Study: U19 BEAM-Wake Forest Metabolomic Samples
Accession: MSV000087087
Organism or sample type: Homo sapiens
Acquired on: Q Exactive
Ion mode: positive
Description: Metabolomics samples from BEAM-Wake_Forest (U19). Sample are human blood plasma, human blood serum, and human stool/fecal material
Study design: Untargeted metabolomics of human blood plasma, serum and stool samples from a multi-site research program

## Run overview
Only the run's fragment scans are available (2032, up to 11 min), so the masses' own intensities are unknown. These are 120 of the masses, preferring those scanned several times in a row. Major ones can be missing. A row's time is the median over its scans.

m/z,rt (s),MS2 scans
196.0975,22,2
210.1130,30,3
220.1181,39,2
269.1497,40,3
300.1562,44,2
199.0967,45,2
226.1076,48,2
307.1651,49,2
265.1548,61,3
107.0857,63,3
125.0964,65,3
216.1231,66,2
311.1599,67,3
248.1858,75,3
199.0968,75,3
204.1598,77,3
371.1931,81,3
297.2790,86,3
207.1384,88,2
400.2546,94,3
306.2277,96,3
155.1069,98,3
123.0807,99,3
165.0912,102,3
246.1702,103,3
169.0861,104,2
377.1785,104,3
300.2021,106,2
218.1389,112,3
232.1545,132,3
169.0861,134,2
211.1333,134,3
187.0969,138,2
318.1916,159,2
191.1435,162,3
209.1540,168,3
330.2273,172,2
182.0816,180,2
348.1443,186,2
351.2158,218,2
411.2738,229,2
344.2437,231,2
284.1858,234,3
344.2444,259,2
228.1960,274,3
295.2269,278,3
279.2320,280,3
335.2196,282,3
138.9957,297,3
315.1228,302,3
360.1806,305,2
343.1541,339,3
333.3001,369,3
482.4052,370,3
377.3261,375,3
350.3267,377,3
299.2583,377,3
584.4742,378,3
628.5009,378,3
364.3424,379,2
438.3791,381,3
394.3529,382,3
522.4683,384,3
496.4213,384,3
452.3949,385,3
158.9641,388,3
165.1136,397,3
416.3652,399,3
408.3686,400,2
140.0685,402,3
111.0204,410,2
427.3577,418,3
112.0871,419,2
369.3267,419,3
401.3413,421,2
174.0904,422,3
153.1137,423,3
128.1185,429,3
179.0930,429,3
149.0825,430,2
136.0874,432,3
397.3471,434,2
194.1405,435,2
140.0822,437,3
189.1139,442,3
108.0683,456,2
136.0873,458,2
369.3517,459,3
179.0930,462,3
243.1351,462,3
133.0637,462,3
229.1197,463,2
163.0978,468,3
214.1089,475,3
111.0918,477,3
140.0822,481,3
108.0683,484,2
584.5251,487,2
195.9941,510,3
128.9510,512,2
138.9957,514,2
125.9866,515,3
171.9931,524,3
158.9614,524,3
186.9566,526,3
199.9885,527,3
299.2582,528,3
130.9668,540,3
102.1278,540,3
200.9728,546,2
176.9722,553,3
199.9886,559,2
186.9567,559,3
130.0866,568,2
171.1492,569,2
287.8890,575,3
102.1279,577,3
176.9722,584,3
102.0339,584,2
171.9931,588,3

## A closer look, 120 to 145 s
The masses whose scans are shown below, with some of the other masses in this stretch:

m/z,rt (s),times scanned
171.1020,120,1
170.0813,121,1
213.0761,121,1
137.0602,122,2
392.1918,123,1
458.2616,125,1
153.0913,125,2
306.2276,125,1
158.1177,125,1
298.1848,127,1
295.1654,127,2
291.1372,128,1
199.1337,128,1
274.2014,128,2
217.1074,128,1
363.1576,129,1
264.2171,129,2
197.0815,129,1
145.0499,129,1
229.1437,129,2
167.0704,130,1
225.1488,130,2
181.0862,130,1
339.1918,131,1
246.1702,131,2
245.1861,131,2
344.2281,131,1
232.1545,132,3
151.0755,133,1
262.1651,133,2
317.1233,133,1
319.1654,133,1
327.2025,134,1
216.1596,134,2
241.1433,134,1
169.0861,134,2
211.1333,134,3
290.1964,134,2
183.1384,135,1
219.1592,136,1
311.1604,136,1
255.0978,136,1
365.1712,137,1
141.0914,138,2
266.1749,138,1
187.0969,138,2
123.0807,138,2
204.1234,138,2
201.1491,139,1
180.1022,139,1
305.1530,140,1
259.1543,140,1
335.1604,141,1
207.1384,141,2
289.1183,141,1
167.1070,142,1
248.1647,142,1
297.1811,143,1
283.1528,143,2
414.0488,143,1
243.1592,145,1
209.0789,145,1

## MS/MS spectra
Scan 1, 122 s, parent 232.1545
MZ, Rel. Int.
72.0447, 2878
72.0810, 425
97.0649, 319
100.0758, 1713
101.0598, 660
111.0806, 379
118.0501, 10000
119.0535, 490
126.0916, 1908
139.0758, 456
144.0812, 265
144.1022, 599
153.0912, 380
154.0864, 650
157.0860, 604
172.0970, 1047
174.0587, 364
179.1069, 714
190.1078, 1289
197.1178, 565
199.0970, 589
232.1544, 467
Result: Composition C11H22NO4+; not identified further.
Assigned peaks: 232.1544 C11H22NO4+ (precursor); 197.1178 C11H17O3+ (loss of H2O + NH3); 190.1078 C8H16NO4+ (loss of C3H6); 179.1069 C11H15O2+ (loss of 2 H2O + NH3); 172.0970 C8H14NO3+ (loss of C3H8O); 157.0860 C8H13O3+ (loss of C3H9NO); 154.0864 C8H12NO2+; 144.1022 C7H14NO2+ (loss of C4H8O2); 139.0758 C8H11O2+; 126.0916 C7H12NO+; 118.0501 C4H8NO3+; 101.0598 C5H9O2+; 100.0758 C5H10NO+; 72.0810 C4H10N+; 72.0447 C3H6NO+

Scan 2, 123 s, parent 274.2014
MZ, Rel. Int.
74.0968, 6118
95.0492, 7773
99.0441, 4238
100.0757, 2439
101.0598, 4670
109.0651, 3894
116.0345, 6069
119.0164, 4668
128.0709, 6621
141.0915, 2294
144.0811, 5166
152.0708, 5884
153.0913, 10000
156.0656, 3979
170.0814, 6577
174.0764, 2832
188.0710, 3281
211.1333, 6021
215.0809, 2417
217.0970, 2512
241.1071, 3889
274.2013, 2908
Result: Ion formula probably C14H28NO4+. A better scan would help confirm this.
Assigned peaks: 274.2013 C14H28NO4+ (precursor); 211.1333 C12H19O3+; 174.0764 C7H12NO4+; 144.0811 C10H10N+; 141.0915 C8H13O2+; 128.0709 C6H10NO2+; 116.0345 C4H6NO3+; 109.0651 C7H9O+; 101.0598 C5H9O2+; 100.0757 C5H10NO+; 99.0441 C5H7O2+; 95.0492 C6H7O+; 74.0968 C4H12N+

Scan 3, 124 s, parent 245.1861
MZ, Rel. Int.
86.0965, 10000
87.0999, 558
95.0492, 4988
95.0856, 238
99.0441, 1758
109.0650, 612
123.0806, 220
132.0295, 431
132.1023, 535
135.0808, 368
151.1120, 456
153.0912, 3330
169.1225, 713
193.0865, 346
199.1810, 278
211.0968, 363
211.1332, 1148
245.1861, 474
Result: Ion C12H25N2O3+, likely [M+H]+ of C12H24N2O3; structure open. Likely class: Carboxylic acids and derivatives.
Ranked candidates for C12H24N2O3 [M+H]+: 6% H-Leu-Ile-OH, CCC(C)C(NC(=O)C(N)CC(C)C)C(=O)O; 5% Leucylleucine, CC(C)CC(N)C(=O)NC(CC(C)C)C(=O)O; 89% not listed
Assigned peaks: 245.1861 C12H25N2O3+ (precursor); 169.1225 C10H17O2+ (loss of C2H8N2O); 153.0912 C9H13O2+; 151.1120 C10H15O+; 132.1023 C6H14NO2+; 109.0650 C7H9O+; 99.0441 C5H7O2+; 95.0492 C6H7O+; 86.0965 C5H12N+

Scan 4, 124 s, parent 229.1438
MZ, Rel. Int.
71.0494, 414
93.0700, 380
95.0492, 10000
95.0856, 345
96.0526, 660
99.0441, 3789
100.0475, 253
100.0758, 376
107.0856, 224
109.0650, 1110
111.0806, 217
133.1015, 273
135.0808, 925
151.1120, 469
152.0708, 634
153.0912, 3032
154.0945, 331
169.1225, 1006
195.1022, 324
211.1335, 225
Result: Ion C12H21O4+, likely [M+H]+ of C12H20O4; structure open.
Assigned peaks: 169.1225 C10H17O2+ (loss of C2H4O2); 153.0912 C9H13O2+ (loss of C3H8O2); 151.1120 C10H15O+ (loss of C2H6O3); 135.0808 C9H11O+; 109.0650 C7H9O+; 99.0441 C5H7O2+; 95.0492 C6H7O+; 71.0494 C4H7O+

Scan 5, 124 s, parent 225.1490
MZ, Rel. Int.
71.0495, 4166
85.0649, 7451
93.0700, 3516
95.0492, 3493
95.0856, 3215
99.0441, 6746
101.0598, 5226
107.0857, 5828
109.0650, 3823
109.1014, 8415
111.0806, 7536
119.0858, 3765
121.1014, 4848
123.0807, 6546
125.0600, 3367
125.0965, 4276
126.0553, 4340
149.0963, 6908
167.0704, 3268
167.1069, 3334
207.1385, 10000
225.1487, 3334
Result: Composition C13H21O3+; not identified further.
Assigned peaks: 225.1487 C13H21O3+ (precursor); 207.1385 C13H19O2+ (loss of H2O); 167.1069 C10H15O2+ (loss of C3H6O); 167.0704 C9H11O3+ (loss of C4H10); 149.0963 C10H13O+ (loss of C3H8O2); 125.0965 C8H13O+; 125.0600 C7H9O2+; 123.0807 C8H11O+; 121.1014 C9H13+; 119.0858 C9H11+; 111.0806 C7H11O+; 109.1014 C8H13+; 109.0650 C7H9O+; 107.0857 C8H11+; 101.0598 C5H9O2+; 99.0441 C5H7O2+; 95.0856 C7H11+; 95.0492 C6H7O+; 93.0700 C7H9+; 85.0649 C5H9O+; 71.0495 C4H7O+

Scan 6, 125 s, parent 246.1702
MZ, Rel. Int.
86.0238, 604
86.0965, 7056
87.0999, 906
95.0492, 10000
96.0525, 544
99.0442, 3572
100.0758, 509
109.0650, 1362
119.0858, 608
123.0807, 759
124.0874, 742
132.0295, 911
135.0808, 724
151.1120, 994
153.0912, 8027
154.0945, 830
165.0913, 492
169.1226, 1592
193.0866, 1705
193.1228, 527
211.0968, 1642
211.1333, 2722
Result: Appears at about the same time as scan 4, and the two masses fit one molecule, C12H20O4, as [M+H]+ there and [M+NH4]+ here. That would make the ion C12H24NO4+.
Assigned peaks: 211.1333 C12H19O3+ (loss of H2O + NH3); 193.1228 C12H17O2+ (loss of 2 H2O + NH3); 169.1226 C10H17O2+ (loss of C2H7NO2); 165.0913 C10H13O2+; 153.0912 C9H13O2+; 151.1120 C10H15O+; 135.0808 C9H11O+; 123.0807 C8H11O+; 119.0858 C9H11+; 109.0650 C7H9O+; 99.0442 C5H7O2+; 95.0492 C6H7O+

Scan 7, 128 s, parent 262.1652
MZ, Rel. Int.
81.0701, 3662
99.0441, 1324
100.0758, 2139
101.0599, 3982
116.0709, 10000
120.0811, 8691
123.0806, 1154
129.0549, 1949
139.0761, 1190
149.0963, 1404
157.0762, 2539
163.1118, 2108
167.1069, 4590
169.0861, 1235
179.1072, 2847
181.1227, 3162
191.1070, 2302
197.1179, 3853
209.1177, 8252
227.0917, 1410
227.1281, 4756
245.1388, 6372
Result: Composition C12H24NO5+; not identified further.
Assigned peaks: 245.1388 C12H21O5+ (loss of NH3); 227.1281 C12H19O4+ (loss of H2O + NH3); 209.1177 C12H17O3+ (loss of 2 H2O + NH3); 197.1179 C11H17O3+; 191.1070 C12H15O2+; 181.1227 C11H17O2+; 179.1072 C11H15O2+; 169.0861 C9H13O3+; 167.1069 C10H15O2+; 163.1118 C11H15O+; 149.0963 C10H13O+; 139.0761 C8H11O2+; 129.0549 C6H9O3+; 123.0806 C8H11O+; 101.0599 C5H9O2+; 99.0441 C5H7O2+; 81.0701 C6H9+

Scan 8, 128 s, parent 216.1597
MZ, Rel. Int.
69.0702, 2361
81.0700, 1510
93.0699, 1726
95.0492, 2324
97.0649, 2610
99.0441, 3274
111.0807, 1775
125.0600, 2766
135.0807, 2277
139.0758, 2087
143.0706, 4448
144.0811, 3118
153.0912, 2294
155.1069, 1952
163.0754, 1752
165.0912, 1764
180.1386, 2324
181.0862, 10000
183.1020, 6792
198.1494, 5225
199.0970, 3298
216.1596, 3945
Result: Composition C11H22NO3+; not identified further.
Assigned peaks: 216.1596 C11H22NO3+ (precursor); 198.1494 C11H20NO2+ (loss of H2O); 180.1386 C11H18NO+ (loss of 2 H2O); 155.1069 C9H15O2+ (loss of C2H7NO); 153.0912 C9H13O2+; 143.0706 C7H11O3+ (loss of C4H11N); 139.0758 C8H11O2+; 135.0807 C9H11O+; 111.0807 C7H11O+; 99.0441 C5H7O2+; 97.0649 C6H9O+; 95.0492 C6H7O+; 93.0699 C7H9+; 81.0700 C6H9+; 69.0702 C5H9+

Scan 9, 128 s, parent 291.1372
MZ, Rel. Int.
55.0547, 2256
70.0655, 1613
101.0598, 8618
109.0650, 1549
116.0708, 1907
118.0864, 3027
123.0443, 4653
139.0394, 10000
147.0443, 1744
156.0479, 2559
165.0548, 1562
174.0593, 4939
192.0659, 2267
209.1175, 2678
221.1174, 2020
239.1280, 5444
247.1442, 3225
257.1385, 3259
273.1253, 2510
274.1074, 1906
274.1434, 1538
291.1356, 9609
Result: By mass alone: 123.0443 C7H7O2+, 118.0864 C5H12NO2+, 116.0708 C5H10NO2+, 109.0650 C7H9O+, 101.0598 C5H9O2+, 70.0655 C4H8N+, 55.0547 C4H7+. No confident formula. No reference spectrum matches.

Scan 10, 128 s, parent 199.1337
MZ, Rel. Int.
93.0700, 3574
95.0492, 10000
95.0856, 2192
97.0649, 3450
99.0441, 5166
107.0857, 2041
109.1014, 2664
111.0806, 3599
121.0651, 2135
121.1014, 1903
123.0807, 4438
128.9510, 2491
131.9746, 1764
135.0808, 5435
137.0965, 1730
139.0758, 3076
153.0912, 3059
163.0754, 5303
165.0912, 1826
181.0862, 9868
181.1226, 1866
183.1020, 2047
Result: Ion C11H19O3+, likely [M+H]+ of C11H18O3; structure open.
Assigned peaks: 183.1020 C10H15O3+ (loss of CH4); 181.1226 C11H17O2+ (loss of H2O); 165.0912 C10H13O2+; 153.0912 C9H13O2+ (loss of C2H6O); 139.0758 C8H11O2+ (loss of C3H8O); 137.0965 C9H13O+ (loss of C2H6O2); 135.0808 C9H11O+; 123.0807 C8H11O+ (loss of C3H8O2); 121.1014 C9H13+ (loss of C2H6O3); 121.0651 C8H9O+; 111.0806 C7H11O+ (loss of C4H8O2); 109.1014 C8H13+ (loss of C3H6O3); 107.0857 C8H11+ (loss of C3H8O3); 99.0441 C5H7O2+; 97.0649 C6H9O+; 95.0856 C7H11+; 95.0492 C6H7O+; 93.0700 C7H9+

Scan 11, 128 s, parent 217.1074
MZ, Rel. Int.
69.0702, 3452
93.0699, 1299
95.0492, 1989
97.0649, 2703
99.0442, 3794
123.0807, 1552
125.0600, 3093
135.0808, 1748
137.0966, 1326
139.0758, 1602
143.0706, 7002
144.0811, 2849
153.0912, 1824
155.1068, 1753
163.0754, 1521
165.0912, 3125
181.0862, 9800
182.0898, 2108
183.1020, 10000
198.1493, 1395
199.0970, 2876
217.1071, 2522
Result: Composition C10H17O5+; not identified further.
Assigned peaks: 217.1071 C10H17O5+ (precursor); 199.0970 C10H15O4+ (loss of H2O); 181.0862 C10H13O3+ (loss of 2 H2O); 163.0754 C10H11O2+ (loss of 3 H2O); 155.1068 C9H15O2+ (loss of CH2O3); 153.0912 C9H13O2+ (loss of CH2O2 + H2O); 143.0706 C7H11O3+ (loss of C3H6O2); 139.0758 C8H11O2+ (loss of C2H6O3); 137.0966 C9H13O+ (loss of CH4O4); 135.0808 C9H11O+; 125.0600 C7H9O2+ (loss of C3H8O3); 123.0807 C8H11O+ (loss of C2H6O4); 99.0442 C5H7O2+; 97.0649 C6H9O+; 95.0492 C6H7O+; 93.0699 C7H9+; 69.0702 C5H9+

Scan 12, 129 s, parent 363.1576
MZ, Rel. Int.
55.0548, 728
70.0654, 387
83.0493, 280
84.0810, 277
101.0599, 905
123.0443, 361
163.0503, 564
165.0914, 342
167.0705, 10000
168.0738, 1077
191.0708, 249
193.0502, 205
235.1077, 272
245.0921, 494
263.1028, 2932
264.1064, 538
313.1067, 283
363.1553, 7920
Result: By mass alone: 101.0599 C5H9O2+, 55.0548 C4H7+. No confident formula. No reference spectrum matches.

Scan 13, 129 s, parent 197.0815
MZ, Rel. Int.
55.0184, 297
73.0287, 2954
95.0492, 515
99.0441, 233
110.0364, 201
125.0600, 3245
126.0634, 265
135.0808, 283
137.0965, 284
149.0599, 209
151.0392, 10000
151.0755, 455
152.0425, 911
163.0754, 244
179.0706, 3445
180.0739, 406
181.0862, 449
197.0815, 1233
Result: Tentatively beta-Hydroxypropiovanillone, COc1cc(C(=O)CCO)ccc1O (C10H12O4, [M+H]+).
Ranked candidates for C10H12O4 [M+H]+: 56% beta-Hydroxypropiovanillone, COc1cc(C(=O)CCO)ccc1O; 3% 3-hydroxy-1-(3-hydroxy-4-methoxyphenyl)propan-1-one, COc1ccc(C(=O)CCO)cc1O; 41% not listed
Assigned peaks: 197.0815 C10H13O4+ (precursor); 179.0706 C10H11O3+ (loss of H2O); 151.0755 C9H11O2+ (loss of CH2O2); 151.0392 C8H7O3+ (loss of C2H6O); 125.0600 C7H9O2+ (loss of C3H4O2); 95.0492 C6H7O+; 73.0287 C3H5O2+

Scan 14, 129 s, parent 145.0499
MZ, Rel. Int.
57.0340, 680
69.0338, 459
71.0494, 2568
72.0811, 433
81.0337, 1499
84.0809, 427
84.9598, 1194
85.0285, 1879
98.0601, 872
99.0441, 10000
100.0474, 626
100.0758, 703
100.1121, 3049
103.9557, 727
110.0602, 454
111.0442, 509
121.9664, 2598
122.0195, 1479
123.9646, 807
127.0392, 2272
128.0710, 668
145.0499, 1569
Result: Composition C6H9O4+; not identified further.
Assigned peaks: 145.0499 C6H9O4+ (precursor); 127.0392 C6H7O3+ (loss of H2O); 99.0441 C5H7O2+ (loss of CH2O2); 85.0285 C4H5O2+ (loss of C2H4O2); 81.0337 C5H5O+ (loss of CH2O2 + H2O); 71.0494 C4H7O+ (loss of C2H2O3); 69.0338 C4H5O+ (loss of C2H4O3); 57.0340 C3H5O+ (loss of C3H4O3)

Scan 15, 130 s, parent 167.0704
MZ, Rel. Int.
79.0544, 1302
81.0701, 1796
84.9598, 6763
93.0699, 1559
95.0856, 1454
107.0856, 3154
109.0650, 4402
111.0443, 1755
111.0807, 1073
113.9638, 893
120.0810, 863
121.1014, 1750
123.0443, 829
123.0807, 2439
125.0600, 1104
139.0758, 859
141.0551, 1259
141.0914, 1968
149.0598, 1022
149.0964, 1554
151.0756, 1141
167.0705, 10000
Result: Neutral losses: C2H2O to 125.0600, CO2 to 123.0807, C2H2O3 to 93.0699, C3H2O3 to 81.0701. By mass alone: 141.0551 C7H9O3+, 139.0758 C8H11O2+, 125.0600 C7H9O2+, 123.0807 C8H11O+, 123.0443 C7H7O2+, 111.0807 C7H11O+, 111.0443 C6H7O2+, 109.0650 C7H9O+, 107.0856 C8H11+, 95.0856 C7H11+, 93.0699 C7H9+, 81.0701 C6H9+, 79.0544 C6H7+. No confident formula. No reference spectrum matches.

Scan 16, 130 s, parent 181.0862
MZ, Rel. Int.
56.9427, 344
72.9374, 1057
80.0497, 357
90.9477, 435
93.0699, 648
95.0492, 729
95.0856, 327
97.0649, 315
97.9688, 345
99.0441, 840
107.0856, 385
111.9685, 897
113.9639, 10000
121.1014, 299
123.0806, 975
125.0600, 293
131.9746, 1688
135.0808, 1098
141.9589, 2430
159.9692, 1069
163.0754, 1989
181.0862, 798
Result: Ion formula probably C10H13O3+. Some main peaks are unassigned, so the spectrum may be mixed.

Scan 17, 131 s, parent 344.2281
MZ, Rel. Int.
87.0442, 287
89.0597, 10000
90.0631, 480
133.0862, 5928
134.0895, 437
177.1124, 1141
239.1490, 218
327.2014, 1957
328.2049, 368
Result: [M+NH4]+ of C14H30O8: heptaethylene glycol, OCCOCCOCCOCCOCCOCCOCCO, or an isomer much like it.
Ranked candidates for C14H30O8 [M+NH4]+: 48% heptaethylene glycol, OCCOCCOCCOCCOCCOCCOCCO; 52% not listed
Assigned peaks: 327.2014 C14H31O8+ (loss of NH3); 177.1124 C8H17O4+; 133.0862 C6H13O3+; 89.0597 C4H9O2+

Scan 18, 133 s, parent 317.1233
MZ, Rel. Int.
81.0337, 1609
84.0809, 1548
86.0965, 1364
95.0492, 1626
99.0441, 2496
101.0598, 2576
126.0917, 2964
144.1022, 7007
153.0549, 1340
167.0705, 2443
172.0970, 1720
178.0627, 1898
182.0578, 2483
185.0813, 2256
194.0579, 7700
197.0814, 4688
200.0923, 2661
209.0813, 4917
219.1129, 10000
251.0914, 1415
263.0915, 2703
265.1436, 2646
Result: Neutral losses: 3 H2O to 263.0915, C5H8O4 to 185.0813. By mass alone: 172.0970 C8H14NO3+, 153.0549 C8H9O3+, 144.1022 C7H14NO2+, 126.0917 C7H12NO+, 101.0598 C5H9O2+, 99.0441 C5H7O2+, 95.0492 C6H7O+, 86.0965 C5H12N+, 84.0809 C5H10N+, 81.0337 C5H5O+. No confident formula. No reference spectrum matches.

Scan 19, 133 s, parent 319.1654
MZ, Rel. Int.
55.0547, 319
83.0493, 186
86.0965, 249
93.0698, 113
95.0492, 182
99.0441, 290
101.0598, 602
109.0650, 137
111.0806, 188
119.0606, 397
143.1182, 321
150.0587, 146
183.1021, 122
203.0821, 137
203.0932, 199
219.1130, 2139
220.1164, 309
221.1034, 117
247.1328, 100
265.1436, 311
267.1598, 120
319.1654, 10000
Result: Ion C17H23N2O4+, likely [M+H]+ of C17H22N2O4; structure open. A better scan would help confirm this.
Assigned peaks: 319.1654 C17H23N2O4+ (precursor); 265.1436 C15H21O4+ (loss of C2H2N2); 247.1328 C15H19O3+ (loss of C2H4N2O); 219.1130 C12H15N2O2+; 203.0821 C11H11N2O2+; 183.1021 C10H15O3+; 143.1182 C7H15N2O+; 119.0606 C7H7N2+; 111.0806 C7H11O+; 109.0650 C7H9O+; 101.0598 C5H9O2+; 99.0441 C5H7O2+; 95.0492 C6H7O+; 93.0698 C7H9+; 86.0965 C5H12N+; 83.0493 C5H7O+; 55.0547 C4H7+

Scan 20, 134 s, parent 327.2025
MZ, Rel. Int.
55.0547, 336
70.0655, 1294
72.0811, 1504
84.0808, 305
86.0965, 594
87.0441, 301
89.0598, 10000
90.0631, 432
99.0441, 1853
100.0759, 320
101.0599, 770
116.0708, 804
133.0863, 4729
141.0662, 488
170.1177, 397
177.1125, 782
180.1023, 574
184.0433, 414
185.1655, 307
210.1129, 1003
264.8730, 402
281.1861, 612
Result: Elutes with scan 17, and together they fit one molecule, C14H30O8, as [M+NH4]+ there and [M+H]+ here. Going by this scan only: By mass alone: 133.0863 C6H13O3+, 116.0708 C5H10NO2+, 101.0599 C5H9O2+, 99.0441 C5H7O2+, 89.0598 C4H9O2+, 86.0965 C5H12N+, 72.0811 C4H10N+, 70.0655 C4H8N+. Tentative formulas, best first: C15H27N4O4+ 0.43. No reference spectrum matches.

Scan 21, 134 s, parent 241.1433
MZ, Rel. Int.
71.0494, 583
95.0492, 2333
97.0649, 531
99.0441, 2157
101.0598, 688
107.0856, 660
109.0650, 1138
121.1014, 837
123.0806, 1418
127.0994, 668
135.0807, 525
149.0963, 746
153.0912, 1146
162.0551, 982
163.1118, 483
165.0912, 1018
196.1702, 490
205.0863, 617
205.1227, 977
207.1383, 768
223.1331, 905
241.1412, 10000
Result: Neutral losses: H2O to 223.1331, 2 H2O to 205.1227. Tentative formulas, best first: C13H21O4+ 0.89. Top candidate: [M+H]+ of C13H20O4. Under C13H21O4+: assigned ions: 223.1331 C13H19O3+, 205.1227 C13H17O2+, 165.0912 C10H13O2+, 163.1118 C11H15O+, 153.0912 C9H13O2+, 149.0963 C10H13O+, 135.0807 C9H11O+, 123.0806 C8H11O+, 121.1014 C9H13+, 109.0650 C7H9O+, 107.0856 C8H11+, 101.0598 C5H9O2+, 99.0441 C5H7O2+, 97.0649 C6H9O+, 95.0492 C6H7O+, 71.0494 C4H7O+. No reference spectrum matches.

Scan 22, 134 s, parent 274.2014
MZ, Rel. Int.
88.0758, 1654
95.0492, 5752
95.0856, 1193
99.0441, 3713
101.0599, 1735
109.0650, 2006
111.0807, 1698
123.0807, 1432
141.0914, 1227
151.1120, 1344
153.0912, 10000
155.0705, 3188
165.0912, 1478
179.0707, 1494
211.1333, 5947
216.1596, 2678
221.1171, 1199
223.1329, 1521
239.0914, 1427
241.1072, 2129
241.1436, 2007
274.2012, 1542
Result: Ion formula probably C14H28NO4+.
Assigned peaks: 274.2012 C14H28NO4+ (precursor); 216.1596 C11H22NO3+ (loss of C3H6O); 211.1333 C12H19O3+; 141.0914 C8H13O2+; 123.0807 C8H11O+; 111.0807 C7H11O+; 109.0650 C7H9O+; 101.0599 C5H9O2+; 99.0441 C5H7O2+; 95.0856 C7H11+; 95.0492 C6H7O+

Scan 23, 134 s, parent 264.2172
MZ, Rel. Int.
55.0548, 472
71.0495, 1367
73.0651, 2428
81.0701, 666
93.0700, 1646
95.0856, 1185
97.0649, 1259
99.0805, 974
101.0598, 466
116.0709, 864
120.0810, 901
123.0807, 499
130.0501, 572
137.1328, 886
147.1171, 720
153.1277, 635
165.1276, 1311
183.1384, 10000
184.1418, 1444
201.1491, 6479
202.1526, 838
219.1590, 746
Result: Ion C13H30NO4+, likely [M+NH4]+ of C13H26O4; structure open.
Assigned peaks: 219.1590 C11H23O4+ (loss of C2H7N); 201.1491 C11H21O3+; 183.1384 C11H19O2+; 165.1276 C11H17O+; 153.1277 C10H17O+; 147.1171 C11H15+; 137.1328 C10H17+; 123.0807 C8H11O+; 101.0598 C5H9O2+; 99.0805 C6H11O+; 97.0649 C6H9O+; 95.0856 C7H11+; 93.0700 C7H9+; 81.0701 C6H9+; 73.0651 C4H9O+; 71.0495 C4H7O+; 55.0548 C4H7+

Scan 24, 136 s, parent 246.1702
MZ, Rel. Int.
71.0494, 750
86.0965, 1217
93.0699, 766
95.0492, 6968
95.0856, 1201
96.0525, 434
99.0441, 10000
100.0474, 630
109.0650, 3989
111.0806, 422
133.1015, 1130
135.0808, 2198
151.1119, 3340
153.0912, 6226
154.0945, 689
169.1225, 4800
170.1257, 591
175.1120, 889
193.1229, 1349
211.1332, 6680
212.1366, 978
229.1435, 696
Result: This mass peaks at the same time as that of scan 4, and together they fit one molecule, C12H20O4, as [M+H]+ there and [M+NH4]+ here. That would make the ion C12H24NO4+.
Assigned peaks: 229.1435 C12H21O4+ (loss of NH3); 211.1332 C12H19O3+ (loss of H2O + NH3); 193.1229 C12H17O2+ (loss of 2 H2O + NH3); 175.1120 C12H15O+; 169.1225 C10H17O2+ (loss of C2H7NO2); 153.0912 C9H13O2+; 151.1119 C10H15O+; 135.0808 C9H11O+; 133.1015 C10H13+; 111.0806 C7H11O+; 109.0650 C7H9O+; 99.0441 C5H7O2+; 95.0856 C7H11+; 95.0492 C6H7O+; 93.0699 C7H9+; 71.0494 C4H7O+

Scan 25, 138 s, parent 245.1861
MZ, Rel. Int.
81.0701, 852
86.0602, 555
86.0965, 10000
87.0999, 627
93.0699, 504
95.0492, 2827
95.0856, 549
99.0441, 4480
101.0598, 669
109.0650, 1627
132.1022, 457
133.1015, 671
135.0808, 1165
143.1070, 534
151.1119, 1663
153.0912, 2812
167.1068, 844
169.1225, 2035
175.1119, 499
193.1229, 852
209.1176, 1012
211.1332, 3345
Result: Ion C12H25N2O3+, likely [M+H]+ of C12H24N2O3; structure open.
Ranked candidates for C12H24N2O3 [M+H]+: 6% H-Leu-Ile-OH, CCC(C)C(NC(=O)C(N)CC(C)C)C(=O)O; 5% Leucylleucine, CC(C)CC(N)C(=O)NC(CC(C)C)C(=O)O; 89% not listed
Assigned peaks: 169.1225 C10H17O2+ (loss of C2H8N2O); 167.1068 C10H15O2+; 153.0912 C9H13O2+; 151.1119 C10H15O+; 143.1070 C8H15O2+; 135.0808 C9H11O+; 133.1015 C10H13+; 132.1022 C6H14NO2+; 109.0650 C7H9O+; 101.0598 C5H9O2+; 99.0441 C5H7O2+; 95.0856 C7H11+; 95.0492 C6H7O+; 93.0699 C7H9+; 86.0965 C5H12N+; 86.0602 C4H8NO+; 81.0701 C6H9+

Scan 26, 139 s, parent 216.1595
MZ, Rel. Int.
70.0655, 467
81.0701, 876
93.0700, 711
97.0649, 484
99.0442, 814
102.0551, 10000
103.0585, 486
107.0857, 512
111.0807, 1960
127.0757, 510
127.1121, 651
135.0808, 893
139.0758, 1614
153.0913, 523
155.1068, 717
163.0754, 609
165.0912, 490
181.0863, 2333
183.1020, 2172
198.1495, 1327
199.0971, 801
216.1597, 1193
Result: Ion C11H22NO3+, likely [M+H]+ of C11H21NO3; structure open.
Assigned peaks: 216.1597 C11H22NO3+ (precursor); 198.1495 C11H20NO2+ (loss of H2O); 155.1068 C9H15O2+ (loss of C2H7NO); 153.0913 C9H13O2+; 139.0758 C8H11O2+; 135.0808 C9H11O+; 127.1121 C8H15O+ (loss of C3H7NO2); 127.0757 C7H11O2+ (loss of C4H11NO); 111.0807 C7H11O+; 107.0857 C8H11+; 102.0551 C4H8NO2+; 99.0442 C5H7O2+; 97.0649 C6H9O+; 93.0700 C7H9+; 81.0701 C6H9+; 70.0655 C4H8N+

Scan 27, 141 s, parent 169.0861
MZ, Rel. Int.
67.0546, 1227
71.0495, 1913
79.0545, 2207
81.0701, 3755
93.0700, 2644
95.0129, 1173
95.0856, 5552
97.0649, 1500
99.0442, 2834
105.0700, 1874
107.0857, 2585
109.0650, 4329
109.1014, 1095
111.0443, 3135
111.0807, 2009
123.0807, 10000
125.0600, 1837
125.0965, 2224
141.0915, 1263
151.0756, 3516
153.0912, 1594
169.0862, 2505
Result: Composition C9H13O3+; not identified further.
Assigned peaks: 169.0862 C9H13O3+ (precursor); 151.0756 C9H11O2+ (loss of H2O); 141.0915 C8H13O2+ (loss of CO); 125.0965 C8H13O+ (loss of CO2); 125.0600 C7H9O2+ (loss of C2H4O); 123.0807 C8H11O+ (loss of CH2O2); 111.0807 C7H11O+ (loss of C2H2O2); 111.0443 C6H7O2+ (loss of C3H6O); 109.0650 C7H9O+ (loss of C2H4O2); 107.0857 C8H11+ (loss of CH2O3); 105.0700 C8H9+ (loss of CH2O2 + H2O); 99.0442 C5H7O2+ (loss of C4H6O); 97.0649 C6H9O+ (loss of C3H4O2); 95.0856 C7H11+ (loss of C2H2O3); 95.0129 C5H3O2+ (loss of C4H10O); 93.0700 C7H9+ (loss of C2H4O3); 81.0701 C6H9+ (loss of C3H4O3); 79.0545 C6H7+ (loss of C3H6O3); 71.0495 C4H7O+ (loss of C5H6O2); 67.0546 C5H7+

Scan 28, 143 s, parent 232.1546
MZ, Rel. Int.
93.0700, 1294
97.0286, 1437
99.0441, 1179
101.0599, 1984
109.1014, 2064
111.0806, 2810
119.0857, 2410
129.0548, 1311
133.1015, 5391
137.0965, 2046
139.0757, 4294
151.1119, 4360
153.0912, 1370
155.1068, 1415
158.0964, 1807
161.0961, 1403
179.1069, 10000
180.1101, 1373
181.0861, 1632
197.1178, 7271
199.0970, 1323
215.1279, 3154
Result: Composition C11H22NO4+; not identified further.
Assigned peaks: 215.1279 C11H19O4+ (loss of NH3); 197.1178 C11H17O3+ (loss of H2O + NH3); 179.1069 C11H15O2+ (loss of 2 H2O + NH3); 161.0961 C11H13O+; 155.1068 C9H15O2+ (loss of C2H7NO2); 153.0912 C9H13O2+; 151.1119 C10H15O+; 139.0757 C8H11O2+; 137.0965 C9H13O+; 133.1015 C10H13+; 129.0548 C6H9O3+; 119.0857 C9H11+; 111.0806 C7H11O+; 109.1014 C8H13+; 101.0599 C5H9O2+; 99.0441 C5H7O2+; 97.0286 C5H5O2+; 93.0700 C7H9+

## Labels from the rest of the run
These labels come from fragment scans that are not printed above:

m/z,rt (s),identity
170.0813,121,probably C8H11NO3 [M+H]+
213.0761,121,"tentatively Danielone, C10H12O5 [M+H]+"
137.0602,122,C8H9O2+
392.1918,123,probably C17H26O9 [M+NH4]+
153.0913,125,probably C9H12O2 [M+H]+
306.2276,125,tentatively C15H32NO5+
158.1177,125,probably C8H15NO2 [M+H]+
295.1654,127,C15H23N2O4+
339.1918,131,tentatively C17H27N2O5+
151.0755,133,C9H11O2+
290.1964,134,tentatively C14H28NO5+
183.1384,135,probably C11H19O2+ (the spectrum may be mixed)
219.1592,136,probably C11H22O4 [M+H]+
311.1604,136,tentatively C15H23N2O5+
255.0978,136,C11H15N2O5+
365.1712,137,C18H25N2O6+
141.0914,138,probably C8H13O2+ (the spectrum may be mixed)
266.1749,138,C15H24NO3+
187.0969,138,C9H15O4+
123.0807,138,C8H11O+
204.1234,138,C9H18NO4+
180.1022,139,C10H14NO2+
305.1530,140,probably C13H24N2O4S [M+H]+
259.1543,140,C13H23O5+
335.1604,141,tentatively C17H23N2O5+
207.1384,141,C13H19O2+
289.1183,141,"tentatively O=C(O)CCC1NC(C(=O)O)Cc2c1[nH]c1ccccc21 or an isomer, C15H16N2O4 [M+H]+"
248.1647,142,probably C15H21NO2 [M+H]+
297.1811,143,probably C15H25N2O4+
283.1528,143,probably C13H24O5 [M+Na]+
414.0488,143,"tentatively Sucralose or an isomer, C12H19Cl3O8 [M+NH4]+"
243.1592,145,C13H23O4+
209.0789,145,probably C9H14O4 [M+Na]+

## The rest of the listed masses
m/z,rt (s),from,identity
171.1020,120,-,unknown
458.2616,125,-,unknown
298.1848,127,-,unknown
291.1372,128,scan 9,unknown
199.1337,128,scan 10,probably C11H18O3 [M+H]+
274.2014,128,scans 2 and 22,tentatively C14H28NO4+
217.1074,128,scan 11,C10H17O5+
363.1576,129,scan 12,unknown
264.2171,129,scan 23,probably C13H26O4 [M+NH4]+
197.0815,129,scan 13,"tentatively beta-Hydroxypropiovanillone, C10H12O4 [M+H]+"
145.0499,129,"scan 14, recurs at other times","C6H9O4+ (perhaps background, or a peak's tail)"
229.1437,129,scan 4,probably C12H20O4 [M+H]+
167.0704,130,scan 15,unknown
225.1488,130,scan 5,C13H21O3+
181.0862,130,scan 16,tentatively C10H13O3+ (the spectrum may be mixed)
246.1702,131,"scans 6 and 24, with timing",probably [M+NH4]+ of the molecule that gives 229.1437 (C12H20O4)
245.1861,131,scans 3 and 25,probably C12H24N2O3 [M+H]+
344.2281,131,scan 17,"heptaethylene glycol or an isomer, C14H30O8 [M+NH4]+, usually a lab contaminant"
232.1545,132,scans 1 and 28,C11H22NO4+
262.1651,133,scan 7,C12H24NO5+
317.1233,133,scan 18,unknown
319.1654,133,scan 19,probably C17H22N2O4 [M+H]+
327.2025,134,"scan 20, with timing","probably [M+H]+ of the molecule that gives 344.2281 (heptaethylene glycol or an isomer), usually a lab contaminant"
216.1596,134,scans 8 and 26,probably C11H21NO3 [M+H]+
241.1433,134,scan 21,unknown
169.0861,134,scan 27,C9H13O3+
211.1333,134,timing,probably [M+H-H2O]+ of the molecule that gives 229.1437 (C12H20O4)
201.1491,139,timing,probably [M+H-H2O]+ of the molecule that gives 219.1592 (C11H22O4)
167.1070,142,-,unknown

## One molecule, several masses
- At 129 s, 3 masses probably come from one molecule, C12H20O4: 229.1437 [M+H]+, 246.1702 [M+NH4]+ and 211.1333 [M+H-H2O]+.
- At 131 s, 2 masses probably come from one molecule, heptaethylene glycol or an isomer (C14H30O8), usually a lab contaminant: 344.2281 [M+NH4]+ and 327.2025 [M+H]+.
- At 136 s, 2 masses probably come from one molecule, C11H22O4: 219.1592 [M+H]+ and 201.1491 [M+H-H2O]+.